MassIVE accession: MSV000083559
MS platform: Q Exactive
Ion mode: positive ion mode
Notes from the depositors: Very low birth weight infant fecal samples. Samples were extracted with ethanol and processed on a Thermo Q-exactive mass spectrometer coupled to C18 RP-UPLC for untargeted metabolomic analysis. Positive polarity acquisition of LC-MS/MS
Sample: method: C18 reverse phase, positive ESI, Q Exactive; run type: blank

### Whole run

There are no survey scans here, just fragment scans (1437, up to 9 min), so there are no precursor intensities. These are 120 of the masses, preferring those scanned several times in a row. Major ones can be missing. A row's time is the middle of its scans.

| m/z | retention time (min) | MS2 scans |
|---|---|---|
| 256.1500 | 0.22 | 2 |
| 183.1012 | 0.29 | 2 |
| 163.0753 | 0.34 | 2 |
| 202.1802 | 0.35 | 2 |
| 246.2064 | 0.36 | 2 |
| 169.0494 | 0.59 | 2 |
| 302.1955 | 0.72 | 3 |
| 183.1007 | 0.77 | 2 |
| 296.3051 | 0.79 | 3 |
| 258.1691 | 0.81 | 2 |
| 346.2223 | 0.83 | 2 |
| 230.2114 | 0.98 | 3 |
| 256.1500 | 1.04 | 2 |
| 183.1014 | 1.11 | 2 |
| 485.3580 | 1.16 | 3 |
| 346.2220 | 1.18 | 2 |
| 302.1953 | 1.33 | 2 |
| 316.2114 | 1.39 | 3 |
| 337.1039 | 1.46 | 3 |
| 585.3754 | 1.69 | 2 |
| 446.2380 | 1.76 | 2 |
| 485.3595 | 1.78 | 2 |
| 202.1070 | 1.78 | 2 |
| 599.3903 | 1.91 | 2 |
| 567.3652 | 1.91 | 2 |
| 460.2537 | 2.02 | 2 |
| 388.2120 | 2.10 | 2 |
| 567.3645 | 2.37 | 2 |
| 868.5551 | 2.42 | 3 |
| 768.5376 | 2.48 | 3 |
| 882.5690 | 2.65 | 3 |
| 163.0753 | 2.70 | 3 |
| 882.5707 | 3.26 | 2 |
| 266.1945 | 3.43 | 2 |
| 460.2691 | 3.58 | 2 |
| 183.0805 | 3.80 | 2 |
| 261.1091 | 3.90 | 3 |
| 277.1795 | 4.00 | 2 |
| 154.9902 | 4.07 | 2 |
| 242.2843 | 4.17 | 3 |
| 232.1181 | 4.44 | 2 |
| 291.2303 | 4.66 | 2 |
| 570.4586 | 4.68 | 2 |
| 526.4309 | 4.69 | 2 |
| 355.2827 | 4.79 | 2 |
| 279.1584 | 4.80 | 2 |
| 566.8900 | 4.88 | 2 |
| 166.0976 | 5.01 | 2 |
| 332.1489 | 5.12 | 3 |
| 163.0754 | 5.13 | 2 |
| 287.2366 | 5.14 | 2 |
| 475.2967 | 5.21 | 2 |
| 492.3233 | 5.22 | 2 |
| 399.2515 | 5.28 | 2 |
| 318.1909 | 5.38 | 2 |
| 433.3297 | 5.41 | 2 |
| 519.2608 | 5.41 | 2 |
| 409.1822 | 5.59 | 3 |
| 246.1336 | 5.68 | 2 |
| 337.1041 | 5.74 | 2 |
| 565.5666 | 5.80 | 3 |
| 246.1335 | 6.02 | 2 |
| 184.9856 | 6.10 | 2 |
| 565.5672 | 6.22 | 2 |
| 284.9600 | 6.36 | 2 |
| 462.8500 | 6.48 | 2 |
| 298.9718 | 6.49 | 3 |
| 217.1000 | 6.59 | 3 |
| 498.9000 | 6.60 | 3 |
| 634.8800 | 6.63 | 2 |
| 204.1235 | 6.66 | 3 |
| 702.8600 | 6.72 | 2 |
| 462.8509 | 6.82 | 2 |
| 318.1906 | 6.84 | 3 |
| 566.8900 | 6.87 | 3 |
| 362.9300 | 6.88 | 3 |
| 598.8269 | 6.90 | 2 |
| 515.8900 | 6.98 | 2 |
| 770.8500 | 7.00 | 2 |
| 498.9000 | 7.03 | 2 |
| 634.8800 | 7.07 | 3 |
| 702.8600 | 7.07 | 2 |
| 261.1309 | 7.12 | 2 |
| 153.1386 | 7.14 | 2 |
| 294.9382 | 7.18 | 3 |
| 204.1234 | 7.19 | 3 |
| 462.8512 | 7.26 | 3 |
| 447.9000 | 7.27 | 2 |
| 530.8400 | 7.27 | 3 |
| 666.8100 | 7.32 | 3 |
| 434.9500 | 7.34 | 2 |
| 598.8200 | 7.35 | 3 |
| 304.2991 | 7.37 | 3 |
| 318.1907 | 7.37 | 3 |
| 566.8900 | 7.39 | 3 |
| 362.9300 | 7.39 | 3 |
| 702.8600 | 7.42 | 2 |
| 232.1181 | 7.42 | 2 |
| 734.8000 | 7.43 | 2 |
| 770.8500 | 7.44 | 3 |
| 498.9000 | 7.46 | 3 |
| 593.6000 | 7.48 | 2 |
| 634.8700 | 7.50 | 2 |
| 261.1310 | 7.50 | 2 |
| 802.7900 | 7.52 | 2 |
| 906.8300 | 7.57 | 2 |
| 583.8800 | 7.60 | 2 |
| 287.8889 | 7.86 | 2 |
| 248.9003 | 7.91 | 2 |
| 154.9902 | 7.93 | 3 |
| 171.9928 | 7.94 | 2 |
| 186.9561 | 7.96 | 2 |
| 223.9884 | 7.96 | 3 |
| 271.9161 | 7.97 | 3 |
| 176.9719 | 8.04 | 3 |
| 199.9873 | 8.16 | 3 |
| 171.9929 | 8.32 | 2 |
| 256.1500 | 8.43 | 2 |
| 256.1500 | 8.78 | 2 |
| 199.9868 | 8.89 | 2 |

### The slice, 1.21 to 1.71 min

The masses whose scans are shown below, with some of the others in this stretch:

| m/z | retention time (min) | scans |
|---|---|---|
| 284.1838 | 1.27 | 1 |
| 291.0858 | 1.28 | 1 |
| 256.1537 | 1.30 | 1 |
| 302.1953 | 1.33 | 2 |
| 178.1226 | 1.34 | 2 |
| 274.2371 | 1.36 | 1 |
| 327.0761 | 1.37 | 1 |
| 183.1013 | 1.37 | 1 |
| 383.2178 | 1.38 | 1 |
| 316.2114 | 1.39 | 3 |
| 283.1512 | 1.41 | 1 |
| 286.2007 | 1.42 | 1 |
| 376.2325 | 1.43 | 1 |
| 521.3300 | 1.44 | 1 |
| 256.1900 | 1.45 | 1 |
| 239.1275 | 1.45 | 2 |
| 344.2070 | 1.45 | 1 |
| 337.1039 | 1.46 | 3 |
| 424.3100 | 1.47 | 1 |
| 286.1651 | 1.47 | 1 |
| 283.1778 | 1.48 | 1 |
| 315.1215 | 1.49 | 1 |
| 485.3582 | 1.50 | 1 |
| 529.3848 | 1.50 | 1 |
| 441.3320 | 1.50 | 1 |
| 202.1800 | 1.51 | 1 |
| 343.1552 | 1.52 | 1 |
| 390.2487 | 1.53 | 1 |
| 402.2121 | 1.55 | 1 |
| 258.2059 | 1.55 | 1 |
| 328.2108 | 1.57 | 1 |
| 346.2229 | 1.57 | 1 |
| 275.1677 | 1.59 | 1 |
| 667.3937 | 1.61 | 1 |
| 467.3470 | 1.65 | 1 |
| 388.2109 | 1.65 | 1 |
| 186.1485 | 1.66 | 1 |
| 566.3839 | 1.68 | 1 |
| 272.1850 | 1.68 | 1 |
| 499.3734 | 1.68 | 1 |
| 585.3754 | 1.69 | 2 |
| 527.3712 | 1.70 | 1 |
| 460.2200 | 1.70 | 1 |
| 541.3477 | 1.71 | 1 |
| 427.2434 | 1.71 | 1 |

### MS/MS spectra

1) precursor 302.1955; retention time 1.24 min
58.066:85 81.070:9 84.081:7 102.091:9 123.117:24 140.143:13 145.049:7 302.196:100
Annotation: C15H28NO5+; most likely C15H27NO5 as [M+H]+. No structure assigned. Confidence 0.97.
Annotated peaks: 302.196 C15H28NO5+ (precursor); 145.049 C6H9O4+; 140.143 C9H18N+; 123.117 C9H15+; 102.091 C5H12NO+; 84.081 C5H10N+; 81.070 C6H9+; 58.066 C3H8N+
Ranked candidates for C15H27NO5 [M+H]+: 45% CC1(C)CC(OC(=O)CCC(=O)OCCO)CC(C)(C)N1; 3% CC1(C)CC(OCCOC(=O)CCC(=O)O)CC(C)(C)N1 (in silico); 52% not listed

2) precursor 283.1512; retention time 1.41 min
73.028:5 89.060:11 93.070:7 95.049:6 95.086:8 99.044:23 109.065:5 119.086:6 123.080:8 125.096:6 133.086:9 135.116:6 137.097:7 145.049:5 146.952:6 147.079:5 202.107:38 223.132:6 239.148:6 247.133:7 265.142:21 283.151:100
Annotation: C13H24NaO5+; most likely C13H24O5 as [M+Na]+. No structure assigned. A better scan would help confirm this. Confidence 0.77.
Annotated peaks: 283.151 C13H24NaO5+ (precursor); 265.142 C13H22NaO4+ (H2O lost); 145.049 C6H9O4+; 137.097 C9H13O+; 133.086 C6H13O3+; 125.096 C8H13O+; 123.080 C8H11O+; 119.086 C9H11+; 109.065 C7H9O+; 99.044 C5H7O2+; 95.086 C7H11+; 95.049 C6H7O+; 93.070 C7H9+; 89.060 C4H9O2+; 73.028 C3H5O2+

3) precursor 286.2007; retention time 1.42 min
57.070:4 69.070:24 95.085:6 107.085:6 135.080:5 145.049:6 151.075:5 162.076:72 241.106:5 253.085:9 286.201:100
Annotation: Tentative composition C15H28NO4+. Confidence 0.73.
Annotated peaks: 286.201 C15H28NO4+ (precursor); 162.076 C6H12NO4+; 151.075 C9H11O2+; 145.049 C6H9O4+; 135.080 C9H11O+; 107.085 C8H11+; 95.085 C7H11+; 69.070 C5H9+; 57.070 C4H9+

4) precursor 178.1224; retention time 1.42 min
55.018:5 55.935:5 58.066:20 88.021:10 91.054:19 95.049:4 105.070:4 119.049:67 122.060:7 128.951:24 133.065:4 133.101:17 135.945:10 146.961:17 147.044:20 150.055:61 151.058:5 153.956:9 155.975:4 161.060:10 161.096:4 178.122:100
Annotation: C11H16NO+; most likely C11H15NO as [M+H]+. No structure assigned.

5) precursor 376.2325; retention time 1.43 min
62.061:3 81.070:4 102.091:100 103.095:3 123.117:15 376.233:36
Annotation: Tentative composition C18H34NO7+. Confidence 0.58.
Annotated peaks: 376.233 C18H34NO7+ (precursor); 123.117 C9H15+; 102.091 C5H12NO+

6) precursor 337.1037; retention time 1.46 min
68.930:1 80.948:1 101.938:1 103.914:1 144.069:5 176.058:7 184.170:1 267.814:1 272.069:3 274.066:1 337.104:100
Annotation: Tentative composition C15H22KO6+. This ion alone may not settle the call.

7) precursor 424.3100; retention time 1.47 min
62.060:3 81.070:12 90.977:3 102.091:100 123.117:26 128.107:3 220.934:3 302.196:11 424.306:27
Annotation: C24H42NO5+; most likely C24H41NO5 as [M+H]+. No structure assigned. Confidence 0.89.
Annotated peaks: 424.306 C24H42NO5+ (precursor); 302.196 C15H28NO5+; 123.117 C9H15+; 102.091 C5H12NO+; 81.070 C6H9+

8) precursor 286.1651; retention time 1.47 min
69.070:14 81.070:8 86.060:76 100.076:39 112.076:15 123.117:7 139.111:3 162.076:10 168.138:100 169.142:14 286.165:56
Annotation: Tentative composition C14H24NO5+. This ion alone may not settle the call. Confidence 0.55.
Annotated peaks: 286.165 C14H24NO5+ (precursor); 168.138 C10H18NO+; 162.076 C6H12NO4+; 123.117 C9H15+; 81.070 C6H9+; 69.070 C5H9+

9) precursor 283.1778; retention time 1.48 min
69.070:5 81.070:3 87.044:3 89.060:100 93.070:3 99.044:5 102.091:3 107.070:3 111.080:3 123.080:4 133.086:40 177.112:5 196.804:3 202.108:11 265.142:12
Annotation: Likely Hexaethylene glycol, OCCOCCOCCOCCOCCOCCO (C12H26O7, [M+H]+). Confidence 0.83.
Annotated peaks: 177.112 C8H17O4+ (*CCOCCOCCOCCO); 133.086 C6H13O3+ (*CCOCCOCCO); 99.044 C5H7O2+; 89.060 C4H9O2+ (*CCOCCO); 69.070 C5H9+
Ranked candidates for C12H26O7 [M+H]+: 83% Hexaethylene glycol, OCCOCCOCCOCCOCCOCCO; 17% not listed

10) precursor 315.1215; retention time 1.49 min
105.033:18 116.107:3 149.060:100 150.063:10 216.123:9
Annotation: Likely Diethylene glycol dibenzoate, O=C(OCCOCCOC(=O)c1ccccc1)c1ccccc1 (C18H18O5, [M+H]+). A better scan would help confirm this. Confidence 0.74.
Annotated peaks: 149.060 C9H9O2+ (*CCOC(=O)c1ccccc1); 105.033 C7H5O+ benzoyl
Ranked candidates for C18H18O5 [M+H]+: 74% Diethylene glycol dibenzoate, O=C(OCCOCCOC(=O)c1ccccc1)c1ccccc1; 26% not listed

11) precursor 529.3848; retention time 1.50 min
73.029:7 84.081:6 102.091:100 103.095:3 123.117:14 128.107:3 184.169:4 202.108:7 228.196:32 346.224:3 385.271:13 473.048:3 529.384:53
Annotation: C28H53N2O7+; most likely C28H52N2O7 as [M+H]+. No structure assigned. A better scan would help confirm this. Confidence 0.87.
Annotated peaks: 529.384 C28H53N2O7+ (precursor); 228.196 C13H26NO2+; 202.108 C9H16NO4+; 123.117 C9H15+; 102.091 C5H12NO+; 84.081 C5H10N+; 73.029 C3H5O2+

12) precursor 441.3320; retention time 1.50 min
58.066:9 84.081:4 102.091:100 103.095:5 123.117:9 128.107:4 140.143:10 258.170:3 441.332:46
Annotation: C24H45N2O5+; most likely C24H44N2O5 as [M+H]+. No structure assigned. Confidence 0.90.
Annotated peaks: 441.332 C24H45N2O5+ (precursor); 140.143 C9H18N+; 128.107 C7H14NO+; 123.117 C9H15+; 102.091 C5H12NO+; 58.066 C3H8N+
Ranked candidates for C24H44N2O5 [M+H]+: 16% CC1(C)CC(OC(=O)CCC(=O)OC2CC(C)(C)N(CCO)C(C)(C)C2)CC(C)(C)N1 (in silico); 84% not listed

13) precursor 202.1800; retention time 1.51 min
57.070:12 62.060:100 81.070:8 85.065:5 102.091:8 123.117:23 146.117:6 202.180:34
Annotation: Likely 4-Hydroxy-1-(2-hydroxyethyl)-2,2,6,6-tetramethylpiperidine, CC1(C)CC(O)CC(C)(C)N1CCO (C11H23NO2, [M+H]+). Confidence 0.85.
Annotated peaks: 202.180 C11H24NO2+ (precursor); 146.117 C7H16NO2+ (C4H8 lost); 123.117 C9H15+; 102.091 C5H12NO+; 85.065 C5H9O+; 81.070 C6H9+; 62.060 C2H8NO+; 57.070 C4H9+
Ranked candidates for C11H23NO2 [M+H]+: 85% 4-Hydroxy-1-(2-hydroxyethyl)-2,2,6,6-tetramethylpiperidine, CC1(C)CC(O)CC(C)(C)N1CCO; 15% not listed

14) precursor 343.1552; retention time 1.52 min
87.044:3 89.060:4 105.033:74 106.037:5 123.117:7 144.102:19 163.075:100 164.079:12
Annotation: [M+H]+ of C20H22O5; best candidate, uncertain: Di(propylene glycol) dibenzoate, CC(COCC(C)OC(=O)c1ccccc1)OC(=O)c1ccccc1. Confidence 0.60.
Annotated peaks: 163.075 C10H11O2+; 123.117 C9H15+; 105.033 C7H5O+
Ranked candidates for C20H22O5 [M+H]+: 60% Di(propylene glycol) dibenzoate, CC(COCC(C)OC(=O)c1ccccc1)OC(=O)c1ccccc1; 11% 2-(2-benzoyloxypropoxy)propyl benzoate, CC(COC(=O)c1ccccc1)OCC(C)OC(=O)c1ccccc1; 10% 3-(3-benzoyloxypropoxy)propyl benzoate, O=C(OCCCOCCCOC(=O)c1ccccc1)c1ccccc1; 9% 2-(1-benzoyloxypropan-2-yloxy)propyl benzoate, CC(COC(=O)c1ccccc1)OC(C)COC(=O)c1ccccc1; 10% not listed

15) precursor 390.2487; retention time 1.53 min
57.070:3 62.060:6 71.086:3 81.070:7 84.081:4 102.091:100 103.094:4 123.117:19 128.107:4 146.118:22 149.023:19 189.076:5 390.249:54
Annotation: C19H36NO7+; most likely C19H35NO7 as [M+H]+. No structure assigned. Confidence 0.82.
Annotated peaks: 390.249 C19H36NO7+ (precursor); 189.076 C8H13O5+; 149.023 C8H5O3+; 146.118 C7H16NO2+; 123.117 C9H15+; 102.091 C5H12NO+; 84.081 C5H10N+; 81.070 C6H9+; 62.060 C2H8NO+
Ranked candidates for C19H35NO7 [M+H]+: 16% CC1(C)CC(OC(=O)CCC(=O)OCCOCCO)CC(C)(C)N1CCO (in silico); 84% not listed

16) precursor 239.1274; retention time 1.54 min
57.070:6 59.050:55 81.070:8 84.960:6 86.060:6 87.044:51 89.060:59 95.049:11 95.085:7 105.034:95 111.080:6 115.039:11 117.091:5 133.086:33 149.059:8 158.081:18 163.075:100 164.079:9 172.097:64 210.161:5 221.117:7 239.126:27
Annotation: C13H19O4+; most likely C13H18O4 as [M+H]+. No structure assigned. Confidence 0.85. Class: Benzene and substituted derivatives.
Annotated peaks: 239.126 C13H19O4+ (precursor); 221.117 C13H17O3+ (H2O lost); 163.075 C10H11O2+ (C3H8O2 lost); 149.059 C9H9O2+ (C4H10O2 lost); 133.086 C6H13O3+; 117.091 C6H13O2+; 115.039 C5H7O3+; 111.080 C7H11O+; 105.034 C7H5O+; 95.085 C7H11+; 95.049 C6H7O+; 89.060 C4H9O2+; 87.044 C4H7O2+; 81.070 C6H9+; 59.050 C3H7O+; 57.070 C4H9+

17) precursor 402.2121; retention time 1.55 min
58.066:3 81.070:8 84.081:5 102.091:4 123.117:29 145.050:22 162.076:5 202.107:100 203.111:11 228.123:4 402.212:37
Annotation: C19H32NO8+; most likely C19H31NO8 as [M+H]+. No structure assigned. Confidence 0.98.
Annotated peaks: 402.212 C19H32NO8+ (precursor); 228.123 C11H18NO4+; 202.107 C9H16NO4+; 162.076 C6H12NO4+; 145.050 C6H9O4+; 123.117 C9H15+; 102.091 C5H12NO+; 84.081 C5H10N+; 81.070 C6H9+
Ranked candidates for C19H31NO8 [M+H]+: 22% CC1(C)CC(OC(=O)CCC(=O)O)CC(C)(C)N1CCOC(=O)CCC(=O)O (in silico); 78% not listed

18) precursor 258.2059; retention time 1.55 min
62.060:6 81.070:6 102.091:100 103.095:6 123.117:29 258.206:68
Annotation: C14H28NO3+; most likely C14H27NO3 as [M+H]+. No structure assigned. Confidence 0.77.
Annotated peaks: 258.206 C14H28NO3+ (precursor); 123.117 C9H15+; 102.091 C5H12NO+; 81.070 C6H9+; 62.060 C2H8NO+
Ranked candidates for C14H27NO3 [M+H]+: 6% CCC(=O)OC1CC(C)(C)N(CCO)C(C)(C)C1 (in silico); 6% CCOC(=O)C1CC(C)(C)N(CCO)C(C)(C)C1; 88% not listed

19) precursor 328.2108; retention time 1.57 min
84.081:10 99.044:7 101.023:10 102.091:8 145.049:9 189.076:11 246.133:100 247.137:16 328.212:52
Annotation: Low-mass fragments fit 84.081 C5H10N+. Tentative formulas, best first: C17H30NO5+ 0.41. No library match.

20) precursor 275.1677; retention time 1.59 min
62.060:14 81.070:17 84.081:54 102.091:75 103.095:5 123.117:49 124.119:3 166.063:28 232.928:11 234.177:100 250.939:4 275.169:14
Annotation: Low-mass fragments fit 62.060 C2H8NO+. No formula scored well. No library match.

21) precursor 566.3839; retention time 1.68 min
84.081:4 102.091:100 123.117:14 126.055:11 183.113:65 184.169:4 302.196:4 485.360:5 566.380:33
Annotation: Tentative formulas, best first: C28H57NO8P+ 0.17. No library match.

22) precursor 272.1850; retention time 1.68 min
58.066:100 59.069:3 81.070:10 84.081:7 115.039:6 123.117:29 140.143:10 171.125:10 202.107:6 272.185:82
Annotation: C14H26NO4+; most likely C14H25NO4 as [M+H]+. No structure assigned. Confidence 0.97.
Annotated peaks: 272.185 C14H26NO4+ (precursor); 202.107 C9H16NO4+ (C5H10 lost); 140.143 C9H18N+; 123.117 C9H15+; 115.039 C5H7O3+; 84.081 C5H10N+; 81.070 C6H9+; 58.066 C3H8N+
Ranked candidates for C14H25NO4 [M+H]+: 25% COC(=O)CCC(=O)OC1CC(C)(C)NC(C)(C)C1; 23% CC1(C)CC(OC(=O)CCCC(=O)O)CC(C)(C)N1; 4% CC(CC(=O)OC1CC(C)(C)NC(C)(C)C1)C(=O)O; 48% not listed

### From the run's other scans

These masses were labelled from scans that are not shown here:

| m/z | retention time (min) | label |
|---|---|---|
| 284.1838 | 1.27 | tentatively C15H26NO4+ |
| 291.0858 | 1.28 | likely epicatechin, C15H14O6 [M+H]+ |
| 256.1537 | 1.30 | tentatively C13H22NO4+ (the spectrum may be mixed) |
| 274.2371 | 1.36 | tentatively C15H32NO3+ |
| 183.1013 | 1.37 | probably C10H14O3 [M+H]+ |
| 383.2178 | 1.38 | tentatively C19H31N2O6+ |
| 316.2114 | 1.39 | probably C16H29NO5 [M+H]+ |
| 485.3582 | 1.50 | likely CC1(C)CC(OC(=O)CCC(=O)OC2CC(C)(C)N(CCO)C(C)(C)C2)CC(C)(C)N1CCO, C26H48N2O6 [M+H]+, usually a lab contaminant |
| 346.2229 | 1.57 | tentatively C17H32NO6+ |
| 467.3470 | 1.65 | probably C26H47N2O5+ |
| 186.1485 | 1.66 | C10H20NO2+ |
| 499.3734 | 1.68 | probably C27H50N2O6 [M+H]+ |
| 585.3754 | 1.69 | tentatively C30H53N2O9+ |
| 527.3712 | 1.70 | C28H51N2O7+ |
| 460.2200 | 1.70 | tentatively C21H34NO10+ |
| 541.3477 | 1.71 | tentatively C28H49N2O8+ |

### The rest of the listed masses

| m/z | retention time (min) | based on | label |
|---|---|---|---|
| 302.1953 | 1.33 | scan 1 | probably C15H27NO5 [M+H]+ |
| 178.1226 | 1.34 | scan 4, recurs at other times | probably C11H15NO [M+H]+ (perhaps background, or a peak's tail) |
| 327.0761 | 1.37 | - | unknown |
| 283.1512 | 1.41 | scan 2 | probably C13H24O5 [M+Na]+ |
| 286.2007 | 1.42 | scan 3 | tentatively C15H28NO4+ |
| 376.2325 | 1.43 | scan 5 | tentatively C18H34NO7+ |
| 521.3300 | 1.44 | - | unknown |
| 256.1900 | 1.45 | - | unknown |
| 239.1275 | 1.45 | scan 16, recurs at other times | probably C13H18O4 [M+H]+ (perhaps background, or a peak's tail) |
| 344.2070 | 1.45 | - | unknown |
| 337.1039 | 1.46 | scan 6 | tentatively C15H22KO6+ |
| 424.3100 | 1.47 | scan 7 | probably C24H41NO5 [M+H]+ |
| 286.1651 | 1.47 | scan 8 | tentatively C14H24NO5+ |
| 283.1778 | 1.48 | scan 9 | likely Hexaethylene glycol, C12H26O7 [M+H]+, usually a lab contaminant |
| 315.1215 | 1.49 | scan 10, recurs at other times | likely Diethylene glycol dibenzoate, C18H18O5 [M+H]+, usually a lab contaminant (perhaps background, or a peak's tail) |
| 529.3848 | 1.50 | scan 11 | probably C28H52N2O7 [M+H]+ |
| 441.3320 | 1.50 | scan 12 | probably C24H44N2O5 [M+H]+ |
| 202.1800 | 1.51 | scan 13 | likely 4-Hydroxy-1-(2-hydroxyethyl)-2,2,6,6-tetramethylpiperidine, C11H23NO2 [M+H]+, usually a lab contaminant |
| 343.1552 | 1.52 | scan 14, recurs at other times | tentatively Di(propylene glycol) dibenzoate, C20H22O5 [M+H]+, usually a lab contaminant (perhaps background, or a peak's tail) |
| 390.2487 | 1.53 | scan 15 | probably C19H35NO7 [M+H]+ |
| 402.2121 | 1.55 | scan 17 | probably C19H31NO8 [M+H]+ |
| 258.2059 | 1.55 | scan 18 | probably C14H27NO3 [M+H]+ |
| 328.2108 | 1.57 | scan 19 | unknown |
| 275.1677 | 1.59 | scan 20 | unknown |
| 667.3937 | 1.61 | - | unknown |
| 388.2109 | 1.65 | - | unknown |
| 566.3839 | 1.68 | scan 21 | unknown |
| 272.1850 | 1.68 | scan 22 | probably C14H25NO4 [M+H]+ |
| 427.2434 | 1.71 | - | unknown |